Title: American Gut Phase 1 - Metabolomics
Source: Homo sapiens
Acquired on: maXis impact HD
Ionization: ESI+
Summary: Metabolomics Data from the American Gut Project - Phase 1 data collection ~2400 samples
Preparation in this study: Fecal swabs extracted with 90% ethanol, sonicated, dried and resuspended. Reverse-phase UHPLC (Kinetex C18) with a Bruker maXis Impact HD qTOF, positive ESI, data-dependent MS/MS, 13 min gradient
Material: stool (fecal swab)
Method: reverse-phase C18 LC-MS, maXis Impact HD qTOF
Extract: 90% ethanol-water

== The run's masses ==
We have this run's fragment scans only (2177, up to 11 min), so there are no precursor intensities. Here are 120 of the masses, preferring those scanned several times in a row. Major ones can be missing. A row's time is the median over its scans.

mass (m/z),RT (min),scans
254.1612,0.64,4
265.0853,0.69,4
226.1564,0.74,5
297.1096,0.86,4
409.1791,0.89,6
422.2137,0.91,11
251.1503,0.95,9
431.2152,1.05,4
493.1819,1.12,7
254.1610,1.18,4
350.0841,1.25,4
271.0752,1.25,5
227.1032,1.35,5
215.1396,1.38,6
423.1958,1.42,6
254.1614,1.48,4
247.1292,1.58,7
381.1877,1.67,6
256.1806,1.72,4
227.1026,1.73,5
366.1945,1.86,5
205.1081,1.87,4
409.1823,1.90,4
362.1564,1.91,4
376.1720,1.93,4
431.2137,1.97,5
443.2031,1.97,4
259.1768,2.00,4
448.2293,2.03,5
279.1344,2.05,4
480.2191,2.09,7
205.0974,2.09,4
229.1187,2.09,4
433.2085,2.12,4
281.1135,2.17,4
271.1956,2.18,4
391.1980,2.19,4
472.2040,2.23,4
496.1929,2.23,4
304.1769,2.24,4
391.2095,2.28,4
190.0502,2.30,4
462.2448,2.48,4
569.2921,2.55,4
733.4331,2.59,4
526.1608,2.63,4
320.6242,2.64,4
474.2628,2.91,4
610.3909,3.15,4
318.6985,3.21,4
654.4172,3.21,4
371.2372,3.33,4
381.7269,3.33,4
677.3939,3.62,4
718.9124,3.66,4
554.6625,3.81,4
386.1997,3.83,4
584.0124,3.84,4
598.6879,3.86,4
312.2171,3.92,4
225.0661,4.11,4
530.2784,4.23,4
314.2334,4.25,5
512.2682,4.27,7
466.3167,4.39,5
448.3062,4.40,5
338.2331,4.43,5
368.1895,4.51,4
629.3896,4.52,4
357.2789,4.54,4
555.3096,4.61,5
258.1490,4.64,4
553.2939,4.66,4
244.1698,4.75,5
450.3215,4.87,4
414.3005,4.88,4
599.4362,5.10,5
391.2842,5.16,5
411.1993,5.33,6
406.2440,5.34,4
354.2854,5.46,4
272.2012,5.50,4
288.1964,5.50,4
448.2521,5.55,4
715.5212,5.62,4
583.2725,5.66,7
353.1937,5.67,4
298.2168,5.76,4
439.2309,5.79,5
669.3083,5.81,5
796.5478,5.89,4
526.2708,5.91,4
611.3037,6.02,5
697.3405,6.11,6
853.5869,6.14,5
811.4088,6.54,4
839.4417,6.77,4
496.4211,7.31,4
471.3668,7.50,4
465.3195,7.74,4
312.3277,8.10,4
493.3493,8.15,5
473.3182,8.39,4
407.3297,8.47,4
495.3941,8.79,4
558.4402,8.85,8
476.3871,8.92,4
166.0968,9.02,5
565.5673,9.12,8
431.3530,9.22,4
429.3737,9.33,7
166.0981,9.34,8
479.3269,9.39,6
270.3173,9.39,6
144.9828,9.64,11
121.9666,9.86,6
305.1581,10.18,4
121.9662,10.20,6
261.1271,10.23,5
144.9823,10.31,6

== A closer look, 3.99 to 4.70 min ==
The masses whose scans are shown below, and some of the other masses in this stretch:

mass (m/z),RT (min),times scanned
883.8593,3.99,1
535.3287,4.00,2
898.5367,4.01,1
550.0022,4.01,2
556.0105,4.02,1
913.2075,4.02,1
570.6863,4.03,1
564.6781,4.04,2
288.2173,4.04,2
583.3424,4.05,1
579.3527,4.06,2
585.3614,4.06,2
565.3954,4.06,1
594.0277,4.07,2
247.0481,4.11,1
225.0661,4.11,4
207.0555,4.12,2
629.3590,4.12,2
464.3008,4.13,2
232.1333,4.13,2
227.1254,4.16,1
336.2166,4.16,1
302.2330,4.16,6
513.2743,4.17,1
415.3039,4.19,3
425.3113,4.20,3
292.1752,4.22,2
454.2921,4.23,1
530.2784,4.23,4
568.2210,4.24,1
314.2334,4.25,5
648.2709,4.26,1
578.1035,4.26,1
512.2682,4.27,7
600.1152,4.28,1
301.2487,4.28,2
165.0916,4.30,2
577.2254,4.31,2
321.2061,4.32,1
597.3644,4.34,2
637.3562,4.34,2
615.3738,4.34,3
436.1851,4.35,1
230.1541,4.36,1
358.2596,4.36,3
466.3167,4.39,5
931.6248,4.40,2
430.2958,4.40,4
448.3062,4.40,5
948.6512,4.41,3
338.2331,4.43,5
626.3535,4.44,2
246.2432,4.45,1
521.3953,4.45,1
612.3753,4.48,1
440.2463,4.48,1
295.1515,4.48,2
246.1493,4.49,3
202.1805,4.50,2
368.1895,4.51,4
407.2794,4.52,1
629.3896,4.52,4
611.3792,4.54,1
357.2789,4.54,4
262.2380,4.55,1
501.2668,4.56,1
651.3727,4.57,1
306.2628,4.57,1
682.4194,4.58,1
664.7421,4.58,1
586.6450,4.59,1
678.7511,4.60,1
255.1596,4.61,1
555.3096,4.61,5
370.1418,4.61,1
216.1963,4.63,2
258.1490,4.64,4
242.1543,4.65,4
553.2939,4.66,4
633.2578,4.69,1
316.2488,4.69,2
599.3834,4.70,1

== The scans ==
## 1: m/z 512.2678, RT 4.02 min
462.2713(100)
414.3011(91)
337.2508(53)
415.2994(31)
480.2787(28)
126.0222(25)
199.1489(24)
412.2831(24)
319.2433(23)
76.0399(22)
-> Best ion formula, uncertain: C26H42NO7S+.

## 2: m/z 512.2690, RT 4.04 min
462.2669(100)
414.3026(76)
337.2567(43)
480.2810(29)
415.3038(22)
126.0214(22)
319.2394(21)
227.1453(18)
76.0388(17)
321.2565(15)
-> Best ion formula, uncertain: C26H42NO7S+.

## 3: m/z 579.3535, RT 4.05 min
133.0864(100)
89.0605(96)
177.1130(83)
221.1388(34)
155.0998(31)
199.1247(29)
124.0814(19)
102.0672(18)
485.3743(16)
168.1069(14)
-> Best ion formula, uncertain: C32H51O9+. This scan alone may not settle the call. Estimated probability 0.87.

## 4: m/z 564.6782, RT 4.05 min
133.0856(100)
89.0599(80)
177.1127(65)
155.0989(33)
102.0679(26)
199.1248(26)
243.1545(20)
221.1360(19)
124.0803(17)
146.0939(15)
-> Low-mass fragments fit 89.0599 C4H9O2+. Commonly read as 89.0599 (polyethylene glycol unit), though other structures fit. No formula scored well. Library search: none.

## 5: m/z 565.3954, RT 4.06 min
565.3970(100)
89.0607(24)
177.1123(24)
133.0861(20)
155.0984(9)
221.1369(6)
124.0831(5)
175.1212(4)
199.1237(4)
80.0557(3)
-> No formula scored well. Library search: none.

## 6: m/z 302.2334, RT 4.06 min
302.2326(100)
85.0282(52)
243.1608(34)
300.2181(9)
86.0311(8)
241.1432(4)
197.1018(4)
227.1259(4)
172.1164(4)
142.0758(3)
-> Ion formula C16H32NO4+; adduct and structure open. This scan alone may not settle the call. Estimated probability 0.93.
Annotated peaks:
- 85.0282 C4H5O2+
- 302.2326 precursor

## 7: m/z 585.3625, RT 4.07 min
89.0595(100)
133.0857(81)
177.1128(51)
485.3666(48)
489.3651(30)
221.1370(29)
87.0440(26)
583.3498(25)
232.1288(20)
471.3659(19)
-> Low-mass fragments fit 89.0595 C4H9O2+, 87.0440 C4H7O2+. Commonly read as 89.0595 (polyethylene glycol unit), though other structures fit. No formula scored well. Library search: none.

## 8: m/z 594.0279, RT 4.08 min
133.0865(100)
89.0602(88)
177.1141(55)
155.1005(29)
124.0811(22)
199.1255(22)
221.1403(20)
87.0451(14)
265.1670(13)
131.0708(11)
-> Low-mass fragments fit 131.0708 C6H11O3+, 89.0602 C4H9O2+. Commonly read as 89.0602 (polyethylene glycol unit), though other structures fit. No formula scored well. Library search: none.

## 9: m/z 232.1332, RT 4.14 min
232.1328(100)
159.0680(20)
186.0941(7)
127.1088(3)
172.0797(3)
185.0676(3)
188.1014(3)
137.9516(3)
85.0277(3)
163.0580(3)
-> C14H18NO2+; most likely C14H17NO2 as [M+H]+. No structure assigned.

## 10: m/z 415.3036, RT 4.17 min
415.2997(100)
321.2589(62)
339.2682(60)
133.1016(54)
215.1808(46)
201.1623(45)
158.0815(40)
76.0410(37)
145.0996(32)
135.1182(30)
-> Low-mass fragments fit 158.0815 C7H12NO3+. No formula scored well. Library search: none.

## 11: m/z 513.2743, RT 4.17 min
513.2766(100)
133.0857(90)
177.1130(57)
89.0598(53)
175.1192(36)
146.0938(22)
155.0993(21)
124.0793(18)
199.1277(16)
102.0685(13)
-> Low-mass fragments fit 89.0598 C4H9O2+. Commonly read as 89.0598 (polyethylene glycol unit), though other structures fit. No formula scored well. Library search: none.

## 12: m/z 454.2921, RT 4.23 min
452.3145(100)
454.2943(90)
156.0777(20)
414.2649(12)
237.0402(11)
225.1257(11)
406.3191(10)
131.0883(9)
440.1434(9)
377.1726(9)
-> Best ion formula, uncertain: C26H41NNaO4+. This ion alone may not settle the call.

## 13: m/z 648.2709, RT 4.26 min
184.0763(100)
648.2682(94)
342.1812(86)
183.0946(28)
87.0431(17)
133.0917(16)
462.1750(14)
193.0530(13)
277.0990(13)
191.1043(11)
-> Tentative formulas, best first: C33H41F3N3O5S+, score 0.37. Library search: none.

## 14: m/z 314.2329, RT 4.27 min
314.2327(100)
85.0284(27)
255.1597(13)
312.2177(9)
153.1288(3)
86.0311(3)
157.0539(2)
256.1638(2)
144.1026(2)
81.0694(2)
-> Level 3: CAR 10:1 | C17H31NO4 | [M+H]+.
Annotated peaks:
- 81.0694 C6H9+
- 85.0284 C4H5O2+
- 144.1026 C7H14NO2+ (C10H18O2 lost)
- 255.1597 C14H23O4+ (C3H9N lost)
- 314.2327 precursor

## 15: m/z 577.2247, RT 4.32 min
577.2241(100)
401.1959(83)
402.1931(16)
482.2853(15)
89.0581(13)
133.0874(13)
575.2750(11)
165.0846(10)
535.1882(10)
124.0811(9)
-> No formula scored well. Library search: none.

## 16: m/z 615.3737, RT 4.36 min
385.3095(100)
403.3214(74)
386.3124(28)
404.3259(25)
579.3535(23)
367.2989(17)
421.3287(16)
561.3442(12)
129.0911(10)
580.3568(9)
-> C32H55O11+; most likely C32H54O11 as [M+H]+. No structure assigned. Estimated probability 0.97.
Annotated peaks:
- 129.0911 C7H13O2+
- 385.3095 C26H41O2+
- 403.3214 C26H43O3+
- 561.3442 C32H49O8+ (3 H2O lost)
- 579.3535 C32H51O9+ (2 H2O lost)

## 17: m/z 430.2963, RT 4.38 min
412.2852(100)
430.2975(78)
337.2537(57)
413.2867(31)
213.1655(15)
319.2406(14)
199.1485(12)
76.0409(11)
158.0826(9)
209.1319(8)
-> Ion formula C26H40NO4+; adduct and structure open. This scan alone may not settle the call. Estimated probability 0.95.
Annotated peaks:
- 199.1485 C15H19+
- 209.1319 C16H17+
- 337.2537 C24H33O+ (C2H7NO3 lost)
- 412.2852 C26H38NO3+ (H2O lost)
- 430.2975 precursor

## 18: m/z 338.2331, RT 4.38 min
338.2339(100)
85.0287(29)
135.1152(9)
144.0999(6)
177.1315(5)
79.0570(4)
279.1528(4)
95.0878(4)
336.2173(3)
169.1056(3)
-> Best ion formula, uncertain: C19H32NO4+.

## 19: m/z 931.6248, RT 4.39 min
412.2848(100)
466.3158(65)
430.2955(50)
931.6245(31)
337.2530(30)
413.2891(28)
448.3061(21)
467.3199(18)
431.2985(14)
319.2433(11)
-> Ion formula C52H87N2O12+; adduct and structure open. Estimated probability 1.00.
Annotated peaks:
- 319.2433 C24H31+
- 337.2530 C24H33O+
- 412.2848 C26H38NO3+
- 430.2955 C26H40NO4+
- 448.3061 C26H42NO5+
- 466.3158 C26H44NO6+
- 931.6245 precursor

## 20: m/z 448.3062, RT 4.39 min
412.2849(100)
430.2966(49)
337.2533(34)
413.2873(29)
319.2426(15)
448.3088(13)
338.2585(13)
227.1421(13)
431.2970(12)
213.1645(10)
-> [M+H-H2O]+ of C26H43NO6; best candidate, uncertain: glycocholic acid, CC(CCC(=O)NCC(=O)O)C1CCC2C3C(O)CC4CC(O)CCC4(C)C3CC(O)C12C. Estimated probability 0.63.
Ranked candidates:
- 0.63 glycocholic acid, CC(CCC(=O)NCC(=O)O)C1CCC2C3C(O)CC4CC(O)CCC4(C)C3CC(O)C12C as [M+H-H2O]+
- 0.07 7-oxo-glycolithocholate, CC(CCC(=O)NCC(=O)O)C1CCC2C3C(=O)CC4CC(O)CCC4(C)C3CCC12C as [M+H]+
- 0.30 something else
Annotated peaks:
- 213.1645 C16H21+
- 319.2426 C24H31+
- 337.2533 C24H33O+
- 412.2849 C26H38NO3+ (2 H2O lost)
- 430.2966 C26H40NO4+ (H2O lost)
- 448.3088 precursor

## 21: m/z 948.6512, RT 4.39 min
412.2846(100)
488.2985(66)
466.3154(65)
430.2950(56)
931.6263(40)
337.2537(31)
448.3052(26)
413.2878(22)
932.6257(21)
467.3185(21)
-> Comes out with scan 20, and together they fit one molecule, C26H43NO6, as [M+H-H2O]+ there and [2M+NH4]+ here. The ion is then C52H90N3O12+.
Annotated peaks:
- 337.2537 C24H33O+
- 412.2846 C26H38NO3+
- 430.2950 C26H40NO4+
- 448.3052 C26H42NO5+
- 488.2985 C23H42N3O8+
- 931.6263 C52H87N2O12+ (NH3 lost)

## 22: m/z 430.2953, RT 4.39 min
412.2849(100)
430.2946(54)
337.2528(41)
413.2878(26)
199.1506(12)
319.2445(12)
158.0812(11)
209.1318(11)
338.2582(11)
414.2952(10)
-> Appears at about the same time as scan 20, and together they fit one molecule, C26H43NO6, as [M+H-H2O]+ there and [M+H-2H2O]+ here. So this ion is probably C26H40NO4+.
Annotated peaks:
- 158.0812 C7H12NO3+
- 337.2528 C24H33O+ (C2H7NO3 lost)
- 412.2849 C26H38NO3+ (H2O lost)
- 430.2946 precursor

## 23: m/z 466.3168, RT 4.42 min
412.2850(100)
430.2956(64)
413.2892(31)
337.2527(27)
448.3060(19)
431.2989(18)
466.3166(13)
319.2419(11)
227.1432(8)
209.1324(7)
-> Appears at about the same time as scan 20, and the two masses fit one molecule, C26H43NO6, as [M+H-H2O]+ there and [M+H]+ here. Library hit: glycocholic acid; C26H43NO6; [M+H]+; CC(CCC(=O)NCC(=O)O)C1CCC2C3C(O)CC4CC(O)CCC4(C)C3CC(O)C12C.
Annotated peaks:
- 209.1324 C16H17+
- 227.1432 C16H19O+
- 319.2419 C24H31+
- 337.2527 C24H33O+
- 412.2850 C26H38NO3+ (3 H2O lost)
- 430.2956 C26H40NO4+ (2 H2O lost)
- 448.3060 C26H42NO5+ (H2O lost)
- 466.3166 precursor

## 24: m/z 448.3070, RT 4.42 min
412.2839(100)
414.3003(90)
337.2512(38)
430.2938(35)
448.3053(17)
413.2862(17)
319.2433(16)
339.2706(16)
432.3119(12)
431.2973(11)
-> Comes out with scan 23, and the two masses fit one molecule, C26H43NO6, as [M+H]+ there and [M+H-H2O]+ here. The ion is then C26H42NO5+.

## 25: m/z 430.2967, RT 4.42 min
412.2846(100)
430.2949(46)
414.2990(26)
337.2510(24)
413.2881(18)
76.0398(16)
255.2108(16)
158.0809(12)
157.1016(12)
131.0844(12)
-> Comes out with scan 23, and the two masses fit one molecule, C26H43NO6, as [M+H]+ there and [M+H-2H2O]+ here. Likely glycocholic acid, CC(CCC(=O)NCC(=O)O)C1CCC2C3C(O)CC4CC(O)CCC4(C)C3CC(O)C12C (C26H43NO6, [M+H-2H2O]+). Estimated probability 0.71.
Ranked candidates for C26H43NO6 [M+H-2H2O]+:
- 0.71 glycocholic acid, CC(CCC(=O)NCC(=O)O)C1CCC2C3C(O)CC4CC(O)CCC4(C)C3CC(O)C12C
- 0.03 CC(CCC(=O)NCC(=O)O)C1CCC2C3(O)CCC4CC(O)CCC4(C)C3CC(O)C12C
- 0.26 something else
Annotated peaks:
- 76.0398 C2H6NO2+
- 157.1016 C12H13+
- 158.0809 C7H12NO3+
- 255.2108 C19H27+ (C7H13NO4 lost)
- 412.2846 C26H38NO3+ (H2O lost)
- 430.2949 precursor

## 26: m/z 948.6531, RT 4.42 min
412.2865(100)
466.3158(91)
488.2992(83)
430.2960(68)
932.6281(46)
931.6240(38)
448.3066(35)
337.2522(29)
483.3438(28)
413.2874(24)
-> Comes out with scan 23, and together they fit one molecule, C26H43NO6, as [M+H]+ there and [2M+NH4]+ here. [2M+NH4]+ of C26H43NO6; a weak lead is glycocholic acid, CC(CCC(=O)NCC(=O)O)C1CCC2C3C(O)CC4CC(O)CCC4(C)C3CC(O)C12C or something close to it. This ion alone may not settle the call. Estimated probability 0.54.
Annotated peaks:
- 412.2865 C26H38NO3+
- 430.2960 C26H40NO4+
- 448.3066 C26H42NO5+
- 466.3158 C26H44NO6+
- 483.3438 C26H47N2O6+
- 488.2992 C25H44O9+•

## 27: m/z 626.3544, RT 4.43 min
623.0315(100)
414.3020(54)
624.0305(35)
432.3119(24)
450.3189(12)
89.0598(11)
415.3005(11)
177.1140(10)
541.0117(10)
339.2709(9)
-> C32H52NO11+; most likely C32H51NO11 as [M+H]+. No structure assigned. Much of the strong signal is not assigned to this ion.

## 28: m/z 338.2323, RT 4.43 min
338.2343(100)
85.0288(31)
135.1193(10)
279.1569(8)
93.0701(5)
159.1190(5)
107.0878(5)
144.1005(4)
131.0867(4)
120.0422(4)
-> Best ion formula, uncertain: C19H32NO4+. Estimated probability 0.83.
Annotated peaks:
- 85.0288 C4H5O2+
- 93.0701 C7H9+
- 131.0867 C10H11+
- 338.2343 precursor

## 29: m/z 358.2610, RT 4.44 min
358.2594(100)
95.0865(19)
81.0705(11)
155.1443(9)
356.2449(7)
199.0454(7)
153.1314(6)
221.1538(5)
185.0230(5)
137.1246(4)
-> Low-mass fragments fit 81.0705 C6H9+. No formula scored well. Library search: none.

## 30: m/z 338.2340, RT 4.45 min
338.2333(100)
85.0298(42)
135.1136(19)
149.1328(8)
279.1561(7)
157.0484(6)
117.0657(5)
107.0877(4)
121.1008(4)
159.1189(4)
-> Best ion formula, uncertain: C19H32NO4+. This scan alone may not settle the call.

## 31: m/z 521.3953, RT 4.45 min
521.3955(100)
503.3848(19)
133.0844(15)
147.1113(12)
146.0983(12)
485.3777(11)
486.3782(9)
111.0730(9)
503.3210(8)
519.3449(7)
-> Mass differences fit H2O to 503.3848. No formula scored well. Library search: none.

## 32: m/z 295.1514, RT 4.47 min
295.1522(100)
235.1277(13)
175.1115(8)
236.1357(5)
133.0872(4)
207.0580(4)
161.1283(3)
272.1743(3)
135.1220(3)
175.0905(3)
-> Best ion formula, uncertain: C14H24NaO5+. This scan alone may not settle the call.

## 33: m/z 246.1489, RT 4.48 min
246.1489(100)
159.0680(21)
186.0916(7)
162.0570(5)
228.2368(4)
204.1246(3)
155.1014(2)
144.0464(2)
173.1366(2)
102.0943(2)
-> C15H20NO2+; most likely C15H19NO2 as [M+H]+. No structure assigned. Estimated probability 0.82.
Ranked candidates for C15H19NO2 [M+H]+:
- 0.13 2-(4-ethoxybutyl)-1H-quinolin-4-one, CCOCCCCc1cc(=O)c2ccccc2[nH]1
- 0.05 2-hexyl-1-hydroxyquinolin-4-one, CCCCCCc1cc(=O)c2ccccc2n1O
- 0.82 something else
Annotated peaks:
- 159.0680 C10H9NO+•
- 186.0916 C12H12NO+ (C3H8O lost)
- 246.1489 precursor

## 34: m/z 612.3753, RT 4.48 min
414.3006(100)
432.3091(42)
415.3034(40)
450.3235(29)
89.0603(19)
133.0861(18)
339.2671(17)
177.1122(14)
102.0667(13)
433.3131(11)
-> C32H54NO10+; most likely C32H53NO10 as [M+H]+. No structure assigned. Estimated probability 0.80.
Ranked candidates for C32H53NO10 [M+H]+:
- 0.09 CC(CCC(=O)NCC(=O)O)C1CCC2C3CCC4CC(OC5OC(CO)C(O)C(O)C5O)CCC4(C)C3CC(O)C12C
- 0.05 CC(CCC(=O)NCC(=O)O)C1CCC2C3C(O)CC4CC(OC5OC(CO)C(O)C(O)C5O)CCC4(C)C3CCC12C (in silico)
- 0.86 something else
Annotated peaks:
- 89.0603 C4H9O2+
- 177.1122 C8H17O4+
- 414.3006 C26H40NO3+ (C6H14O7 lost)
- 450.3235 C26H44NO5+ (C6H10O5 lost)

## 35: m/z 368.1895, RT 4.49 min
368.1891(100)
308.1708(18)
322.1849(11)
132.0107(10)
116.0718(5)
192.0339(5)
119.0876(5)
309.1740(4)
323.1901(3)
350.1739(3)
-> Best ion formula, uncertain: C19H30NO4S+. This scan alone may not settle the call.

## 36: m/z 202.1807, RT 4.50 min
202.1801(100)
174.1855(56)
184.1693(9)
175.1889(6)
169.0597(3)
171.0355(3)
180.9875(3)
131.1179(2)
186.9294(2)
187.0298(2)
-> C11H24NO2+; most likely C11H23NO2 as [M+H]+. No structure assigned. This scan alone may not settle the call. Estimated probability 0.87.
Annotated peaks:
- 174.1855 C10H24NO+ (CO lost)
- 184.1693 C11H22NO+ (H2O lost)
- 202.1801 precursor

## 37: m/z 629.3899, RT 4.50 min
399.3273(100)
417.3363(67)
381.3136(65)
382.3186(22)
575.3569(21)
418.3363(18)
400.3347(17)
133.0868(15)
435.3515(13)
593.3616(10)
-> C33H57O11+; most likely C33H56O11 as [M+H]+. No structure assigned. Estimated probability 0.85. Likely class: Steroids and steroid derivatives.
Annotated peaks:
- 399.3273 C27H43O2+
- 400.3347 C27H44O2+•
- 417.3363 C27H45O3+

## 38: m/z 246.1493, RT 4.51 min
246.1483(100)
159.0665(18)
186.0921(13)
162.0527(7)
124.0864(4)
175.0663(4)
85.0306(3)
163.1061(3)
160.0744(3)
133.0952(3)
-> Best ion formula, uncertain: C15H20NO2+.

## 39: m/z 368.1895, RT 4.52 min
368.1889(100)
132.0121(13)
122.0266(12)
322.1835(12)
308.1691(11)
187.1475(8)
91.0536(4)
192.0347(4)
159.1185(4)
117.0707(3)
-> C19H30NO4S+; most likely C19H29NO4S as [M+H]+. No structure assigned. Estimated probability 0.86.
Annotated peaks:
- 91.0536 C7H7+
- 117.0707 C9H9+
- 122.0266 C3H8NO2S+
- 132.0121 C4H6NO2S+
- 308.1691 C17H26NO2S+ (C2H4O2 lost)
- 322.1835 C18H28NO2S+ (CH2O2 lost)
- 368.1889 precursor

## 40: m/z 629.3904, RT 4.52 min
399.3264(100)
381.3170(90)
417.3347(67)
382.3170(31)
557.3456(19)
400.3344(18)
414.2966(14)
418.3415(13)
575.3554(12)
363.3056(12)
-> C33H57O11+; most likely C33H56O11 as [M+H]+. No structure assigned.

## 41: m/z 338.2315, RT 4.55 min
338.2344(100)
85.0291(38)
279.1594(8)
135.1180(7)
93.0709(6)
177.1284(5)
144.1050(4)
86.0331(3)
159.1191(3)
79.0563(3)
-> Best ion formula, uncertain: C19H32NO4+. This scan alone may not settle the call. Estimated probability 0.76.
Annotated peaks:
- 85.0291 C4H5O2+
- 93.0709 C7H9+
- 135.1180 C10H15+
- 177.1284 C12H17O+ (C7H15NO3 lost)
- 279.1594 C16H23O4+ (C3H9N lost)
- 338.2344 precursor

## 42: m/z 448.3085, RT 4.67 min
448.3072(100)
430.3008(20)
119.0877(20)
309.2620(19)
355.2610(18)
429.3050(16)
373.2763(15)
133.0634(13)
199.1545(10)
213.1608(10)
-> This mass peaks at the same time as that of scan 23, and together they fit one molecule, C26H43NO6, as [M+H]+ there and [M+H-H2O]+ here. Going by this scan only: Mass differences fit C2H5NO2 to 373.2763. No formula scored well. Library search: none.

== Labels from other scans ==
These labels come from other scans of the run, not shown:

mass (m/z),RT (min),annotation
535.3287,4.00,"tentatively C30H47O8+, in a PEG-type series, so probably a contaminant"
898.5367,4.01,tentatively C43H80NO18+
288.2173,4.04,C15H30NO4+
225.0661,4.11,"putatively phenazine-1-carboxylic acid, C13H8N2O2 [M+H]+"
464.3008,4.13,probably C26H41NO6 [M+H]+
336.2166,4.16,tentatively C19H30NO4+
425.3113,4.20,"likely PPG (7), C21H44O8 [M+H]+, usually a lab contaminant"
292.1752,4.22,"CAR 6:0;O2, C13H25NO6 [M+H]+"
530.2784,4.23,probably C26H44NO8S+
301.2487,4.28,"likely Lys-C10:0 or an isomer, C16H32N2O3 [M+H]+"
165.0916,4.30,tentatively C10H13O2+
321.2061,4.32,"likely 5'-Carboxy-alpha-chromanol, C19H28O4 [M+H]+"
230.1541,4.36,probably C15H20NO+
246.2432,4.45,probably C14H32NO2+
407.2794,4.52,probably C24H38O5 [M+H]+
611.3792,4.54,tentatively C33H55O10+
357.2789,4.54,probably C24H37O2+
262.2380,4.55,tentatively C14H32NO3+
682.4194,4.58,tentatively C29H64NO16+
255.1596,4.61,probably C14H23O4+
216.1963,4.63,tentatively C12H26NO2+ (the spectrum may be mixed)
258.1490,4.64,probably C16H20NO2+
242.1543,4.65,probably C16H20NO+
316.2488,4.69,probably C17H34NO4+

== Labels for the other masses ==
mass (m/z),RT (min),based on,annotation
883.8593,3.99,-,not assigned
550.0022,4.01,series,"probably a PEG-type polymer or detergent, in a series with steps of C2H4O"
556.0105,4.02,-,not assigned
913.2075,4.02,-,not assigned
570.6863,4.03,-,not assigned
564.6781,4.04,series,"probably a PEG-type polymer or detergent, in a series with steps of C2H4O"
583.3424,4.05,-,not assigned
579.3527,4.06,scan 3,"tentatively C32H51O9+, in a PEG-type series, so probably a contaminant"
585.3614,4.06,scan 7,not assigned
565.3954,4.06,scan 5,not assigned
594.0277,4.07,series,"probably a PEG-type polymer or detergent, in a series with steps of C2H4O"
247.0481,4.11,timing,probably [M+Na]+ of the molecule that gives 225.0661 (putatively phenazine-1-carboxylic acid)
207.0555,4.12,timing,probably [M+H-H2O]+ of the molecule that gives 225.0661 (putatively phenazine-1-carboxylic acid)
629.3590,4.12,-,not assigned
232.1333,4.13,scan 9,probably C14H17NO2 [M+H]+
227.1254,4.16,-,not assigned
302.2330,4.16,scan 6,probably C16H32NO4+
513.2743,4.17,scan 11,not assigned
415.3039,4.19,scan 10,not assigned
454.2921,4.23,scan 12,tentatively C26H41NNaO4+
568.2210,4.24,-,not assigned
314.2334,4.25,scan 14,"CAR 10:1, C17H31NO4 [M+H]+"
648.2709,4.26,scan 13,not assigned
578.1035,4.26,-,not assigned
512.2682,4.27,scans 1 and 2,tentatively C26H42NO7S+
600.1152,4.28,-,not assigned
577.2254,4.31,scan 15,not assigned
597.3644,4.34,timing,probably [M+H-H2O]+ of the molecule that gives 615.3738 (C32H54O11)
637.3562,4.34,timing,probably [M+Na]+ of the molecule that gives 615.3738 (C32H54O11)
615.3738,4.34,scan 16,probably C32H54O11 [M+H]+
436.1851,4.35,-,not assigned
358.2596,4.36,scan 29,not assigned
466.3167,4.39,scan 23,"putatively glycocholic acid, C26H43NO6 [M+H]+"
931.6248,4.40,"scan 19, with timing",probably [2M+H]+ of the molecule that gives 466.3167 (putatively glycocholic acid)
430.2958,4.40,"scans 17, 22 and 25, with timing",probably [M+H-2H2O]+ of the molecule that gives 466.3167 (putatively glycocholic acid)
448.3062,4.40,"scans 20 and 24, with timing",probably [M+H-H2O]+ of the molecule that gives 466.3167 (putatively glycocholic acid)
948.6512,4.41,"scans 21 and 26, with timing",probably [2M+NH4]+ of the molecule that gives 466.3167 (putatively glycocholic acid)
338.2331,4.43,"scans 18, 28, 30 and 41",tentatively C19H32NO4+
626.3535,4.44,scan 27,probably C32H51NO11 [M+H]+ (the spectrum may be mixed)
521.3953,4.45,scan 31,not assigned
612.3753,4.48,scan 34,probably C32H53NO10 [M+H]+
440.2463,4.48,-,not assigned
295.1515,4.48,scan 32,tentatively C14H24NaO5+
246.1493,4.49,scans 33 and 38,probably C15H19NO2 [M+H]+
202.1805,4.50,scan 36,probably C11H23NO2 [M+H]+
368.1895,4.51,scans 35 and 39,probably C19H29NO4S [M+H]+
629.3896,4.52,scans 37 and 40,probably C33H56O11 [M+H]+
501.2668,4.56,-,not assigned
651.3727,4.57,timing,probably [M+Na]+ of the molecule that gives 629.3896 (C33H56O11)
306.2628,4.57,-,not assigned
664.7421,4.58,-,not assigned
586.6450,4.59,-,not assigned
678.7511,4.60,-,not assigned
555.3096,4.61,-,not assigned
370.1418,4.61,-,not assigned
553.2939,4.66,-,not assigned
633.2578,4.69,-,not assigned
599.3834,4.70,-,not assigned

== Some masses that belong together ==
- At 4.11 min, 3 masses probably come from one molecule, putatively phenazine-1-carboxylic acid (C13H8N2O2): 225.0661 [M+H]+, 247.0481 [M+Na]+ and 207.0555 [M+H-H2O]+.
- At 4.34 min, 3 masses probably come from one molecule, C32H54O11: 615.3738 [M+H]+, 637.3562 [M+Na]+ and 597.3644 [M+H-H2O]+.
- At 4.39 min, 5 masses probably come from one molecule, putatively glycocholic acid (C26H43NO6): 466.3167 [M+H]+, 448.3062 [M+H-H2O]+, 430.2958 [M+H-2H2O]+, 931.6248 [2M+H]+ and 948.6512 [2M+NH4]+.
- At 4.52 min, 2 masses probably come from one molecule, C33H56O11: 629.3896 [M+H]+ and 651.3727 [M+Na]+.